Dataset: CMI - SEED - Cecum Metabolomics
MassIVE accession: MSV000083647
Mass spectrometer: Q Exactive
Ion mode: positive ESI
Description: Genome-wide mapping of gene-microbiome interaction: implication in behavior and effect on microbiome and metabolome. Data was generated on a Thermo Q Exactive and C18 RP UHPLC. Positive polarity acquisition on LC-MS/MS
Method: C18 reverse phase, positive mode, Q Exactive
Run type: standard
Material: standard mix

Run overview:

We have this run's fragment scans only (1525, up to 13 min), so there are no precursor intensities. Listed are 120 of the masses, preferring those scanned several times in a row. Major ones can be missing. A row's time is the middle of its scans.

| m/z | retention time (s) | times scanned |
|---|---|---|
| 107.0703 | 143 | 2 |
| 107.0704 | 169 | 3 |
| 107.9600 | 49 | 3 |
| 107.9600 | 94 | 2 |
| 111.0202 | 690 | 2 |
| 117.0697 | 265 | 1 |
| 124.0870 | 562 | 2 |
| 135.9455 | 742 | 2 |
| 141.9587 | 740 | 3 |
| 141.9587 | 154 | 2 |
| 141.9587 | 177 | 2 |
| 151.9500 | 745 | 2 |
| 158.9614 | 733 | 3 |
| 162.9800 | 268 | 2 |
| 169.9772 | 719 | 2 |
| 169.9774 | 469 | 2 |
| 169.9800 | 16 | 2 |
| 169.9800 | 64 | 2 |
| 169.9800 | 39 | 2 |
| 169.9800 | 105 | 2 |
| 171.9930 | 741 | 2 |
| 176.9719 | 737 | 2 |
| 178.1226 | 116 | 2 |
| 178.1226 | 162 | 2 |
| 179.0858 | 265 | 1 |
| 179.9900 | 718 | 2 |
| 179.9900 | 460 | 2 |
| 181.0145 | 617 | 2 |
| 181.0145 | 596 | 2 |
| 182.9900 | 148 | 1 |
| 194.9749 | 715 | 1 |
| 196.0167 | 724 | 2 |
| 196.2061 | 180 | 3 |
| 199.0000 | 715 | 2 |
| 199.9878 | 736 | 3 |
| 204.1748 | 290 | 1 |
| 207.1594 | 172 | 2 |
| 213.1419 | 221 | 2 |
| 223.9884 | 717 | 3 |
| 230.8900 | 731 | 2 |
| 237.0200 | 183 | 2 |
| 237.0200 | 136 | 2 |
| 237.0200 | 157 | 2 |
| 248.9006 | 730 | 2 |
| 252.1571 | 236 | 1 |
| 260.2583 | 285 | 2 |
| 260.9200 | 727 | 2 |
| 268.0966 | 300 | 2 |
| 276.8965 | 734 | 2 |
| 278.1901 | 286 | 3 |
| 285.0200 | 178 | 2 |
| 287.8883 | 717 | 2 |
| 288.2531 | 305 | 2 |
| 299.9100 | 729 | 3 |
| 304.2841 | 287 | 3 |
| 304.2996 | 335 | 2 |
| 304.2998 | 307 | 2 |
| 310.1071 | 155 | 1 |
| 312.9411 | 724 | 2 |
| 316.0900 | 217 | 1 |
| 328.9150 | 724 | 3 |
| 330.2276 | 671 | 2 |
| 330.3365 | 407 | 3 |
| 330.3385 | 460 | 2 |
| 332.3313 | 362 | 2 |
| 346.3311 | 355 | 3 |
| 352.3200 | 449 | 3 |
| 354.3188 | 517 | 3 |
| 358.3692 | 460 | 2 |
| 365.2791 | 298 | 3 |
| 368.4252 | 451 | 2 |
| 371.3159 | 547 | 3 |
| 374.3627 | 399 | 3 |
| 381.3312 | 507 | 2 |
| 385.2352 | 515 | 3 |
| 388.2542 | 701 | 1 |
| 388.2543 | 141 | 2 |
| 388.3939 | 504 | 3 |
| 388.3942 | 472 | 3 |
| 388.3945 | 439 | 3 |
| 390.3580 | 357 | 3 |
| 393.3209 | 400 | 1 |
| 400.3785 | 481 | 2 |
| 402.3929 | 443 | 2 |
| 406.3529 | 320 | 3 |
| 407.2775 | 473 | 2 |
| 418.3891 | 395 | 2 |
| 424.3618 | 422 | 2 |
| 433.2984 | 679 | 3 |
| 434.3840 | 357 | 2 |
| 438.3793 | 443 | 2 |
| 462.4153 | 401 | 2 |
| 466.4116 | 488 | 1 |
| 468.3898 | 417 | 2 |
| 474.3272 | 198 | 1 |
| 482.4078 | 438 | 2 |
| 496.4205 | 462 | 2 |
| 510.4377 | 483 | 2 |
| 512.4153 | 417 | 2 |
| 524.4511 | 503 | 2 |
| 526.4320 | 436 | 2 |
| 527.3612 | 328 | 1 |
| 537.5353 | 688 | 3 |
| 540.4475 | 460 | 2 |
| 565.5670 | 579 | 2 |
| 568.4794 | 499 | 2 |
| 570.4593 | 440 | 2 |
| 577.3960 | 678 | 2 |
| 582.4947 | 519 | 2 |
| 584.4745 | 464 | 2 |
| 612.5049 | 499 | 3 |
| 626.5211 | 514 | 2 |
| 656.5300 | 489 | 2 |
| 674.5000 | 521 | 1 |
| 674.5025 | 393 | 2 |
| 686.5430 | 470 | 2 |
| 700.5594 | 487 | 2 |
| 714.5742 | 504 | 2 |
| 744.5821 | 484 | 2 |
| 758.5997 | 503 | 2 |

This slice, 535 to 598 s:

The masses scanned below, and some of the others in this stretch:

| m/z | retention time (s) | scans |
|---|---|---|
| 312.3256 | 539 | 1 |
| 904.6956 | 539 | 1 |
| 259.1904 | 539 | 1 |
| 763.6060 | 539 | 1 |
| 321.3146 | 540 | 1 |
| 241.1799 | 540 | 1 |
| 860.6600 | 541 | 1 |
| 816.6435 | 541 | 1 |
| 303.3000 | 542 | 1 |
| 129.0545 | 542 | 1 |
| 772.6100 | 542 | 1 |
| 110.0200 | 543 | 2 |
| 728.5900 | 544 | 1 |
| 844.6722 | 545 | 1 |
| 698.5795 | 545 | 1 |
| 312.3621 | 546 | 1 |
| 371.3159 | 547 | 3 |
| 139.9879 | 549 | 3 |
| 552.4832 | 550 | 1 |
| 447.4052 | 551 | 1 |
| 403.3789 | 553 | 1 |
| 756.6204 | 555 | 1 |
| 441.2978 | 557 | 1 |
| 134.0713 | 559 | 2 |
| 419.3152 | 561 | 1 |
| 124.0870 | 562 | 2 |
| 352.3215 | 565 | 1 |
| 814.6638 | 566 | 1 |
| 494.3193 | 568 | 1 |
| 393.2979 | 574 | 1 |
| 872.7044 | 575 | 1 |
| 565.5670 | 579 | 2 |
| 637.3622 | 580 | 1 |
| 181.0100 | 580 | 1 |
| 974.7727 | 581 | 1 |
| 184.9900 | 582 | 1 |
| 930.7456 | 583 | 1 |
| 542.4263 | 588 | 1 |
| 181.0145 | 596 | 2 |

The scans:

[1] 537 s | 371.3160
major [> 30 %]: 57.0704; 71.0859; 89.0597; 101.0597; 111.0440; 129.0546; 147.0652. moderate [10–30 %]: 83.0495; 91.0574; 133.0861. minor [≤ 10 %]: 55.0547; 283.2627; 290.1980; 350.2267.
[M+H]+, C22H42O4, C(CCC)C(CC)COC(=O)CCCCC(=O)OCC(CC)CCCC, Di(2-ethylhexyl) adipate [level 2]. (Lipids and lipid-like molecules / Fatty Acyls).
Fragment ions:
55.0547 C4H7+
57.0704 C4H9+ (*CCCC)
71.0859 C5H11+
83.0495 C5H7O+
101.0597 C5H9O2+
111.0440 C6H7O2+
129.0546 C6H9O3+
147.0652 C6H11O4+

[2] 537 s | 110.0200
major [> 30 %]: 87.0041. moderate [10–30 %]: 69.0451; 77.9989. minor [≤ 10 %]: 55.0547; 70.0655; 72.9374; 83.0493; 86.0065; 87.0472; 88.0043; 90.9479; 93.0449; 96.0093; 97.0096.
No confident match or formula.

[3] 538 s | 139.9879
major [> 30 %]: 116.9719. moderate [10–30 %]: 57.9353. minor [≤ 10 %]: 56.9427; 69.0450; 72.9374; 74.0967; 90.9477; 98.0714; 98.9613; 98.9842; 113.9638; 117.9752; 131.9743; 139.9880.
Probably not a sample metabolite as such: nickel adduct ion, NiC4H6N2+.

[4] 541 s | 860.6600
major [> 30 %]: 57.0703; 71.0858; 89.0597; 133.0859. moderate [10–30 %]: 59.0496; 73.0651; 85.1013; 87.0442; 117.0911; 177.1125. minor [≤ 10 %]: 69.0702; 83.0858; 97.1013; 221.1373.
Low-mass fragments fit 133.0859 C6H13O3+, 117.0911 C6H13O2+, 97.1013 C7H13+, 89.0597 C4H9O2+, 87.0442 C4H7O2+, 85.1013 C6H13+, 73.0651 C4H9O+, 71.0858 C5H11+, 59.0496 C3H7O+, 57.0703 C4H9+.

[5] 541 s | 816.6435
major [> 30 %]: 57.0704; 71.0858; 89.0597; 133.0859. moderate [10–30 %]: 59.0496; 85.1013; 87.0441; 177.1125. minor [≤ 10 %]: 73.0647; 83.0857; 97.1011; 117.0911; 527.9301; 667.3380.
C42H90NO13+; most likely C42H86O13 as [M+NH4]+. No structure assigned. Likely class: Organooxygen compounds.
Fragment ions:
57.0704 C4H9+
59.0496 C3H7O+
71.0858 C5H11+
85.1013 C6H13+
87.0441 C4H7O2+
89.0597 C4H9O2+
97.1011 C7H13+
117.0911 C6H13O2+
133.0859 C6H13O3+
177.1125 C8H17O4+

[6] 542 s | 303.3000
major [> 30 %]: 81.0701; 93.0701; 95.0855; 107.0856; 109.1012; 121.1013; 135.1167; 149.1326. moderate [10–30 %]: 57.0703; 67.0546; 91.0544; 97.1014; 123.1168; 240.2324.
Low-mass fragments fit 97.1014 C7H13+, 95.0855 C7H11+, 93.0701 C7H9+, 91.0544 C7H7+, 81.0701 C6H9+, 67.0546 C5H7+, 57.0703 C4H9+. Ranked ion formulas (unconfirmed): C17H39N2O2+ 0.32.

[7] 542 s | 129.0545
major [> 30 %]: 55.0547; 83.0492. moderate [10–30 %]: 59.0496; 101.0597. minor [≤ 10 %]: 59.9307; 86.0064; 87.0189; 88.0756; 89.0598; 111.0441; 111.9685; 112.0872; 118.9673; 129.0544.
Ion formula C6H9O3+; adduct and structure open. Likely class: Lactones. Possibly formed in the source.
Fragment ions:
55.0547 C4H7+
59.0496 C3H7O+
83.0492 C5H7O+
101.0597 C5H9O2+
111.0441 C6H7O2+
129.0544 C6H9O3+ (precursor)

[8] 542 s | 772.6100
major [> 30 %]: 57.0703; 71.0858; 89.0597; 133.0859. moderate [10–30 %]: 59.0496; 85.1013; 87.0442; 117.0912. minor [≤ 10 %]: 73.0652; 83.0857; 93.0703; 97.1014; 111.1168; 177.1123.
[M+NH4]+ of C40H82O12; a weak lead is CCCCCCCCCCCCCCCCCCOCCOCCOCCOCCOCCOCCOCCOCCOCCOCCOCCO or something close to it. Likely class: Organooxygen compounds.
Fragment ions:
57.0703 C4H9+
59.0496 C3H7O+
71.0858 C5H11+
73.0652 C4H9O+
85.1013 C6H13+
87.0442 C4H7O2+
89.0597 C4H9O2+
97.1014 C7H13+
111.1168 C8H15+
117.0912 C6H13O2+
133.0859 C6H13O3+
177.1123 C8H17O4+
Possible structures for C40H82O12 [M+NH4]+ (probability):
CCCCCCCCCCCCCCCCCCOCCOCCOCCOCCOCCOCCOCCOCCOCCOCCOCCO (35%)
none of these (65%)

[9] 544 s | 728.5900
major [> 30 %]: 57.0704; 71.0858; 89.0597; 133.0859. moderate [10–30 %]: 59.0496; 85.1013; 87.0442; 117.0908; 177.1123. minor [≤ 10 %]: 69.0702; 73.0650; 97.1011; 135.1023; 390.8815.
C38H82NO11+; most likely C38H78O11 as [M+NH4]+. No structure assigned. Likely class: Organooxygen compounds.
Fragment ions:
57.0704 C4H9+
59.0496 C3H7O+
69.0702 C5H9+
71.0858 C5H11+
73.0650 C4H9O+
85.1013 C6H13+
87.0442 C4H7O2+
97.1011 C7H13+
117.0908 C6H13O2+
Possible structures for C38H78O11 [M+NH4]+ (probability):
CCCCCCCCCCCCCCCCCCOCCOCCOCCOCCOCCOCCOCCOCCOCCOCCO (53%)
none of these (47%)

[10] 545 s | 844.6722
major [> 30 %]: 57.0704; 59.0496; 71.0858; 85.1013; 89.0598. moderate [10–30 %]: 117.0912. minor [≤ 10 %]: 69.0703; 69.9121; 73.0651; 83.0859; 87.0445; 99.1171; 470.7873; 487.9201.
C44H94NO13+; most likely C44H90O13 as [M+NH4]+. No structure assigned. Likely class: Organooxygen compounds.
Fragment ions:
57.0704 C4H9+
59.0496 C3H7O+
69.0703 C5H9+
71.0858 C5H11+
73.0651 C4H9O+
83.0859 C6H11+
85.1013 C6H13+
87.0445 C4H7O2+
99.1171 C7H15+
117.0912 C6H13O2+
Possible structures for C44H90O13 [M+NH4]+ (probability):
CCCCCCCCCCCCOCCOCCOCCOCCOCCOCCOCCOCCOCCOCCOCCOCCOCCCCCCCC (5%)
CCCCCCCCCCCCCCOCC(C)OCC(C)OCC(C)OCC(C)OCC(C)OCC(C)OCCOCCOCCOCCOCCOCCO (5%)
none of these (90%)

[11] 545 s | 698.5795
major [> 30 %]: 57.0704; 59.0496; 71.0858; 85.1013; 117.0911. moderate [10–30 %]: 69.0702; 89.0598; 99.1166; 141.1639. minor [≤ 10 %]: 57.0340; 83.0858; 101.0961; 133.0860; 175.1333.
[M+NH4]+ of C37H76O10; a weak lead is CCCCCCCCCCCCCOCC(C)OCC(C)OCC(C)OCC(C)OCC(C)OCC(C)OCCOCCOCCO or something close to it. Likely class: Organooxygen compounds.
Fragment ions:
57.0340 C3H5O+
57.0704 C4H9+
59.0496 C3H7O+
69.0702 C5H9+
71.0858 C5H11+
83.0858 C6H11+
85.1013 C6H13+
99.1166 C7H15+
101.0961 C6H13O+
117.0911 C6H13O2+
141.1639 C10H21+
175.1333 C9H19O3+

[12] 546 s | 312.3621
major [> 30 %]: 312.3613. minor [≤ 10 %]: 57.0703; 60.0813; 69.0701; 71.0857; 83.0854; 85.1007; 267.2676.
Ion formula C21H46N+; adduct and structure open. Likely class: Organonitrogen compounds.
Fragment ions:
57.0703 C4H9+
60.0813 C3H10N+
69.0701 C5H9+
71.0857 C5H11+
83.0854 C6H11+
85.1007 C6H13+
312.3613 C21H46N+ (precursor)

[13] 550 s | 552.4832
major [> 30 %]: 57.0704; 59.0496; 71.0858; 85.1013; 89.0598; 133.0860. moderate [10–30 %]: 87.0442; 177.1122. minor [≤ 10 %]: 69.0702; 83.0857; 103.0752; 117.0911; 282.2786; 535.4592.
[M+NH4]+ of C30H62O7; a weak lead is CCCCCCCCCCCCCCCCCCOCCOCCOCCOCCOCCOCCO or something close to it. Likely class: Organooxygen compounds.
Fragment ions:
57.0704 C4H9+
59.0496 C3H7O+
69.0702 C5H9+
71.0858 C5H11+
83.0857 C6H11+
85.1013 C6H13+
87.0442 C4H7O2+
103.0752 C5H11O2+
117.0911 C6H13O2+
282.2786 C18H36NO+

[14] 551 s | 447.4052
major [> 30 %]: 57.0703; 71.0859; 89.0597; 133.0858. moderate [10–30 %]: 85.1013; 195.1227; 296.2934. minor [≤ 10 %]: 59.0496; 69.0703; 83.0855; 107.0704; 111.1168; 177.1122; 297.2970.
[M+H]+ of C26H54O5; a weak lead is 2-[2-[2-(2-octadecoxyethoxy)ethoxy]ethoxy]ethanol, CCCCCCCCCCCCCCCCCCOCCOCCOCCOCCO or something close to it. Likely class: Organooxygen compounds.
Fragment ions:
57.0703 C4H9+
59.0496 C3H7O+
71.0859 C5H11+
85.1013 C6H13+
195.1227 C8H19O5+

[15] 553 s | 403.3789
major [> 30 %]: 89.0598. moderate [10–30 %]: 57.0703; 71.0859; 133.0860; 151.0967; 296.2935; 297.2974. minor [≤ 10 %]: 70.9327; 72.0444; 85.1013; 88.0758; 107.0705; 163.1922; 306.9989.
[M+H]+ of C24H50O4; a weak lead is 2-[2-(2-octadecoxyethoxy)ethoxy]ethanol, CCCCCCCCCCCCCCCCCCOCCOCCOCCO or something close to it. Likely class: Organooxygen compounds.
Fragment ions:
57.0703 C4H9+
71.0859 C5H11+
85.1013 C6H13+
107.0705 C4H11O3+
151.0967 C6H15O4+

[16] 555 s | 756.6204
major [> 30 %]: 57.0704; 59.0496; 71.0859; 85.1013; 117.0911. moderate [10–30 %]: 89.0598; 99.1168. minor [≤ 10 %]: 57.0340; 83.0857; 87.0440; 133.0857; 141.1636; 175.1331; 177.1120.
C40H86NO11+; most likely C40H82O11 as [M+NH4]+. No structure assigned. Likely class: Organooxygen compounds.
Fragment ions:
57.0340 C3H5O+
57.0704 C4H9+
59.0496 C3H7O+
71.0859 C5H11+
83.0857 C6H11+
85.1013 C6H13+
99.1168 C7H15+
117.0911 C6H13O2+
141.1636 C10H21+
175.1331 C9H19O3+
Possible structures for C40H82O11 [M+NH4]+ (probability):
CCCCCCCCCCOCC(C)OCC(C)OCC(C)OCC(C)OCC(C)OCC(C)OCC(C)OCC(C)OCC(C)OCC(C)O (in silico) (15%)
CCCCCCCCCCOC(C)COC(C)COC(C)COC(C)COC(C)COC(C)COC(C)COC(C)COC(C)COC(C)CO (11%)
CCCCCCCCCCCCCCOCC(C)OCC(C)OCC(C)OCC(C)OCC(C)OCC(C)OCCOCCOCCOCCO (4%)
none of these (70%)

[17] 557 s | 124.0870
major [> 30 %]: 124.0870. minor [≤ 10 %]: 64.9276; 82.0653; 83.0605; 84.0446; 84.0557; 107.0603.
Ion formula C6H10N3+; adduct and structure open. Likely class: Diazines.
Fragment ions:
82.0653 C5H8N+
83.0605 C4H7N2+
84.0557 C3H6N3+
107.0603 C6H7N2+
124.0870 C6H10N3+ (precursor)

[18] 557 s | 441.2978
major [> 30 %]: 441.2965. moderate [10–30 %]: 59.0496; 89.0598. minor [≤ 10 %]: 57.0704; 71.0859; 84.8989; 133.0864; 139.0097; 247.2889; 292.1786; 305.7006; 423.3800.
C26H42NaO4+; most likely C26H42O4 as [M+Na]+. No structure assigned. Likely class: Benzene and substituted derivatives. Another ion of the same compound would help confirm this.
Fragment ions:
57.0704 C4H9+
59.0496 C3H7O+
71.0859 C5H11+
441.2965 C26H42NaO4+ (precursor)

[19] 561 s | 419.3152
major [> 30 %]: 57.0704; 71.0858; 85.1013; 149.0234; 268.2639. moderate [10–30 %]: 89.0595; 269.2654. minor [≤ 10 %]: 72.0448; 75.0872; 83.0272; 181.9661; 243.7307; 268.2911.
Appears at about the same time as scan 18, and together they fit one molecule, C26H42O4, as [M+Na]+ there and [M+H]+ here. So this ion is probably C26H43O4+.
Fragment ions:
57.0704 C4H9+
71.0858 C5H11+
85.1013 C6H13+
149.0234 C8H5O3+

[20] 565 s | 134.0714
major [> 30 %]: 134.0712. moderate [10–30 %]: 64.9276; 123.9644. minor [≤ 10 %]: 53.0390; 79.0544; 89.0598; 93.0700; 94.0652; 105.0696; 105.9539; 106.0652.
Ion formula C7H8N3+; adduct and structure open.

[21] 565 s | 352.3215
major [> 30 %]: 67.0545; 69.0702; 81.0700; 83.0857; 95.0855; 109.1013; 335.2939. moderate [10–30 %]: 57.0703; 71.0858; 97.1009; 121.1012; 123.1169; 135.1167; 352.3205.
C22H42NO2+; most likely C22H38O2 as [M+NH4]+. No structure assigned. Likely class: Fatty Acyls.
Fragment ions:
57.0703 C4H9+
67.0545 C5H7+
69.0702 C5H9+
71.0858 C5H11+
81.0700 C6H9+
83.0857 C6H11+
95.0855 C7H11+
97.1009 C7H13+
109.1013 C8H13+
121.1012 C9H13+
123.1169 C9H15+
135.1167 C10H15+
335.2939 C22H39O2+
352.3205 C22H42NO2+ (precursor)

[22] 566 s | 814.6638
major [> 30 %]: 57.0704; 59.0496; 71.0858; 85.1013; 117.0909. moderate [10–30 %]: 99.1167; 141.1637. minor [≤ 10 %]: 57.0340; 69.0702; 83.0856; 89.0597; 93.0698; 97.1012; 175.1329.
Low-mass fragments fit 141.1637 C10H21+, 117.0909 C6H13O2+, 99.1167 C7H15+, 97.1012 C7H13+, 93.0698 C7H9+, 89.0597 C4H9O2+, 85.1013 C6H13+, 83.0856 C6H11+, 71.0858 C5H11+, 69.0702 C5H9+, 59.0496 C3H7O+, 57.0704 C4H9+, 57.0340 C3H5O+.

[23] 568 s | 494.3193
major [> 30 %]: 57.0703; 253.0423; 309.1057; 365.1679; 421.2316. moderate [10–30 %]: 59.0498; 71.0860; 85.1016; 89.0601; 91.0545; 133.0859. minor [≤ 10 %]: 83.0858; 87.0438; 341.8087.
Low-mass fragments fit 133.0859 C6H13O3+, 91.0545 C7H7+, 89.0601 C4H9O2+, 87.0438 C4H7O2+, 85.1016 C6H13+, 83.0858 C6H11+, 71.0860 C5H11+, 59.0498 C3H7O+, 57.0703 C4H9+.

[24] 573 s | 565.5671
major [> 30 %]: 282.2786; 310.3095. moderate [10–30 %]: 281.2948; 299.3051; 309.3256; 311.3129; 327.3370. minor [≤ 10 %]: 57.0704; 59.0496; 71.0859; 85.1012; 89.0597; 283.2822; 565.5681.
Likely N-[2-(hexadecanoylamino)ethyl]octadecanamide, CCCCCCCCCCCCCCCCCC(=O)NCCNC(=O)CCCCCCCCCCCCCCC or a close isomer (C36H72N2O2, [M+H]+). Likely class: Fatty Acyls.
Fragment ions:
59.0496 C3H7O+
71.0859 C5H11+
281.2948 C18H37N2+
282.2786 C18H36NO+
299.3051 C18H39N2O+
309.3256 C20H41N2+
310.3095 C20H40NO+
327.3370 C20H43N2O+
565.5681 C36H73N2O2+ (precursor)

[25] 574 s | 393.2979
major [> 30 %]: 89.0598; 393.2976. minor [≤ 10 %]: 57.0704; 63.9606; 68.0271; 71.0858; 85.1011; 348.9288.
Low-mass fragments fit 89.0598 C4H9O2+, 85.1011 C6H13+, 71.0858 C5H11+, 57.0704 C4H9+. Ranked ion formulas (unconfirmed): C22H42NaO4+ 0.08.

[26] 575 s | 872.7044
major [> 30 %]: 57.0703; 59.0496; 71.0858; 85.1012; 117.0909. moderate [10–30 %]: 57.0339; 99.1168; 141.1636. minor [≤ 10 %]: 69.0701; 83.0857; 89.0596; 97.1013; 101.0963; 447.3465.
Low-mass fragments fit 141.1636 C10H21+, 117.0909 C6H13O2+, 99.1168 C7H15+, 85.1012 C6H13+, 83.0857 C6H11+, 71.0858 C5H11+, 69.0701 C5H9+, 59.0496 C3H7O+, 57.0703 C4H9+, 57.0339 C3H5O+.

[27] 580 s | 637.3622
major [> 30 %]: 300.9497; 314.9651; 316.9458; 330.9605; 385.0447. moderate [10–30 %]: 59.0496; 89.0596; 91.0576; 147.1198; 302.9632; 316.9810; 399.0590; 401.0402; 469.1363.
Low-mass fragments fit 89.0596 C4H9O2+, 59.0496 C3H7O+.

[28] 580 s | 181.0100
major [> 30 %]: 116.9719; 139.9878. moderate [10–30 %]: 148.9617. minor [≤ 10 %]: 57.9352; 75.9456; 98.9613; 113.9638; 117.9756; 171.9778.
Likely inorganic or metal-containing ion.

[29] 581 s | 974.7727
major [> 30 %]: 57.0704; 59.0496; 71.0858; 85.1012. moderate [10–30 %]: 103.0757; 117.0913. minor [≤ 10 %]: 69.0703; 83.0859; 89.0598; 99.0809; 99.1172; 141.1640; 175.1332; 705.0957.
Low-mass fragments fit 141.1640 C10H21+, 117.0913 C6H13O2+, 103.0757 C5H11O2+, 99.1172 C7H15+, 99.0809 C6H11O+, 89.0598 C4H9O2+, 85.1012 C6H13+, 83.0859 C6H11+, 71.0858 C5H11+, 69.0703 C5H9+, 59.0496 C3H7O+, 57.0704 C4H9+.

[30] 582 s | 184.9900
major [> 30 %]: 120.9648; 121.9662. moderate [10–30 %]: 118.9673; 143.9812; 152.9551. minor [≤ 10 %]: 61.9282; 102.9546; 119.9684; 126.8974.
Likely inorganic or metal-containing ion.

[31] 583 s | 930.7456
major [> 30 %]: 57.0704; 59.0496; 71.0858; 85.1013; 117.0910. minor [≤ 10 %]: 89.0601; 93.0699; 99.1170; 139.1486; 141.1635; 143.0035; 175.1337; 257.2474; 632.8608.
Low-mass fragments fit 141.1635 C10H21+, 117.0910 C6H13O2+, 99.1170 C7H15+, 89.0601 C4H9O2+, 85.1013 C6H13+, 71.0858 C5H11+, 59.0496 C3H7O+, 57.0704 C4H9+.

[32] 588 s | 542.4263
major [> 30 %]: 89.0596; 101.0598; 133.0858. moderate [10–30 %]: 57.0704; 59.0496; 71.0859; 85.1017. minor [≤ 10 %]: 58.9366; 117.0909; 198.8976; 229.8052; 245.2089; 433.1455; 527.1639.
C27H60NO9+; most likely C27H56O9 as [M+NH4]+. No structure assigned.
Fragment ions:
57.0704 C4H9+
59.0496 C3H7O+
71.0859 C5H11+
85.1017 C6H13+
89.0596 C4H9O2+
101.0598 C5H9O2+
117.0909 C6H13O2+
133.0858 C6H13O3+
Possible structures for C27H56O9 [M+NH4]+ (probability):
CCCCCCCCCCCOCCOCCOCCOCCOCCOCCOCCOCCO (45%)
CCCCCCCCCCCCOCOCCOCCOCCOCCOCCOCCOCCO (11%)
none of these (44%)

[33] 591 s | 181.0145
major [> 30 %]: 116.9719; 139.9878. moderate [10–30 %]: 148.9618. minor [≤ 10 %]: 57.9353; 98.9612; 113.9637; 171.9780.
Likely inorganic or metal-containing ion.

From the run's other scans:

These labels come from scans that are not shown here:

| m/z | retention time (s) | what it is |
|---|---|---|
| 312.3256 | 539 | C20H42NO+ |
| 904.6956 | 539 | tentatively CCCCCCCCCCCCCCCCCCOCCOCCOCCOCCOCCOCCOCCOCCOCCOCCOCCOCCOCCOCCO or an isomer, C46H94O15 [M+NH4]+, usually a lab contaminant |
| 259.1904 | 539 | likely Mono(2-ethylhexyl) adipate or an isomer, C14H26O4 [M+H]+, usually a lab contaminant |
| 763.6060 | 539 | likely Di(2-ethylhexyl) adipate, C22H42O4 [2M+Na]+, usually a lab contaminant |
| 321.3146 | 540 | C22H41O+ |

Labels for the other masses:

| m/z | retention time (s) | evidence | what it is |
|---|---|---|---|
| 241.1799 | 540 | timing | probably [M+H-H2O]+ of the molecule that gives 259.1904 (likely Mono(2-ethylhexyl) adipate or an isomer), usually a lab contaminant |
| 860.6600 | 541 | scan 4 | unlabelled |
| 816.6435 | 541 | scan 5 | probably C42H86O13 [M+NH4]+ |
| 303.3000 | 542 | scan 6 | unlabelled |
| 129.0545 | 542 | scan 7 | C6H9O3+ |
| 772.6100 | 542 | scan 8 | tentatively CCCCCCCCCCCCCCCCCCOCCOCCOCCOCCOCCOCCOCCOCCOCCOCCOCCO or an isomer, C40H82O12 [M+NH4]+, usually a lab contaminant |
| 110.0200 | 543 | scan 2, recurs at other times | unlabelled (perhaps background, or a peak's tail) |
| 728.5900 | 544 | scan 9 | probably C38H78O11 [M+NH4]+ |
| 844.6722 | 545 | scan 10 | probably C44H90O13 [M+NH4]+ |
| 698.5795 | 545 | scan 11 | tentatively CCCCCCCCCCCCCOCC(C)OCC(C)OCC(C)OCC(C)OCC(C)OCC(C)OCCOCCOCCO or an isomer, C37H76O10 [M+NH4]+, usually a lab contaminant |
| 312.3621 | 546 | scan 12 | C21H46N+ |
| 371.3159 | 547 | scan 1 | putatively Di(2-ethylhexyl) adipate, C22H42O4 [M+H]+, usually a lab contaminant |
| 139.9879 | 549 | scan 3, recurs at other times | probably a nickel adduct ion (perhaps background, or a peak's tail) |
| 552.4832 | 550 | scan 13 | tentatively CCCCCCCCCCCCCCCCCCOCCOCCOCCOCCOCCOCCO or an isomer, C30H62O7 [M+NH4]+, usually a lab contaminant |
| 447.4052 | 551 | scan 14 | tentatively 2-[2-[2-(2-octadecoxyethoxy)ethoxy]ethoxy]ethanol or an isomer, C26H54O5 [M+H]+, usually a lab contaminant |
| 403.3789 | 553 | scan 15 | tentatively 2-[2-(2-octadecoxyethoxy)ethoxy]ethanol or an isomer, C24H50O4 [M+H]+, usually a lab contaminant |
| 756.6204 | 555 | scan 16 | probably C40H82O11 [M+NH4]+ |
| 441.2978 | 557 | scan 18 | probably C26H42O4 [M+Na]+ |
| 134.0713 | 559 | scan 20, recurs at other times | probably C7H8N3+ (perhaps background, or a peak's tail) |
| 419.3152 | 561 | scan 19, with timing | probably [M+H]+ of the molecule that gives 441.2978 (C26H42O4) |
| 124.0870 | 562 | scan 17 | C6H10N3+ |
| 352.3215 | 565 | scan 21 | probably C22H38O2 [M+NH4]+ |
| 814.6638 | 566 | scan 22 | unlabelled |
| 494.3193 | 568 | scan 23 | unlabelled |
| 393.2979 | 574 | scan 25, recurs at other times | unlabelled (perhaps background, or a peak's tail) |
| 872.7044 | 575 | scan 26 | unlabelled |
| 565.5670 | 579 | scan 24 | likely N-[2-(hexadecanoylamino)ethyl]octadecanamide or an isomer, C36H72N2O2 [M+H]+, usually a lab contaminant |
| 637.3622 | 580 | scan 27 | unlabelled |
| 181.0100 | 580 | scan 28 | probably an inorganic or metal-containing ion |
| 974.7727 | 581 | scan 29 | unlabelled |
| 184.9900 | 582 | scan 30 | probably an inorganic or metal-containing ion |
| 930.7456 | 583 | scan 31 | unlabelled |
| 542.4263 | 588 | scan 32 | probably C27H56O9 [M+NH4]+ |
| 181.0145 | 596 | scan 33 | probably an inorganic or metal-containing ion |

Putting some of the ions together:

- At 539 s, 2 masses probably come from one molecule, likely Mono(2-ethylhexyl) adipate or an isomer (C14H26O4), usually a lab contaminant: 259.1904 [M+H]+ and 241.1799 [M+H-H2O]+.
- At 557 s, 2 masses probably come from one molecule, C26H42O4: 441.2978 [M+Na]+ and 419.3152 [M+H]+.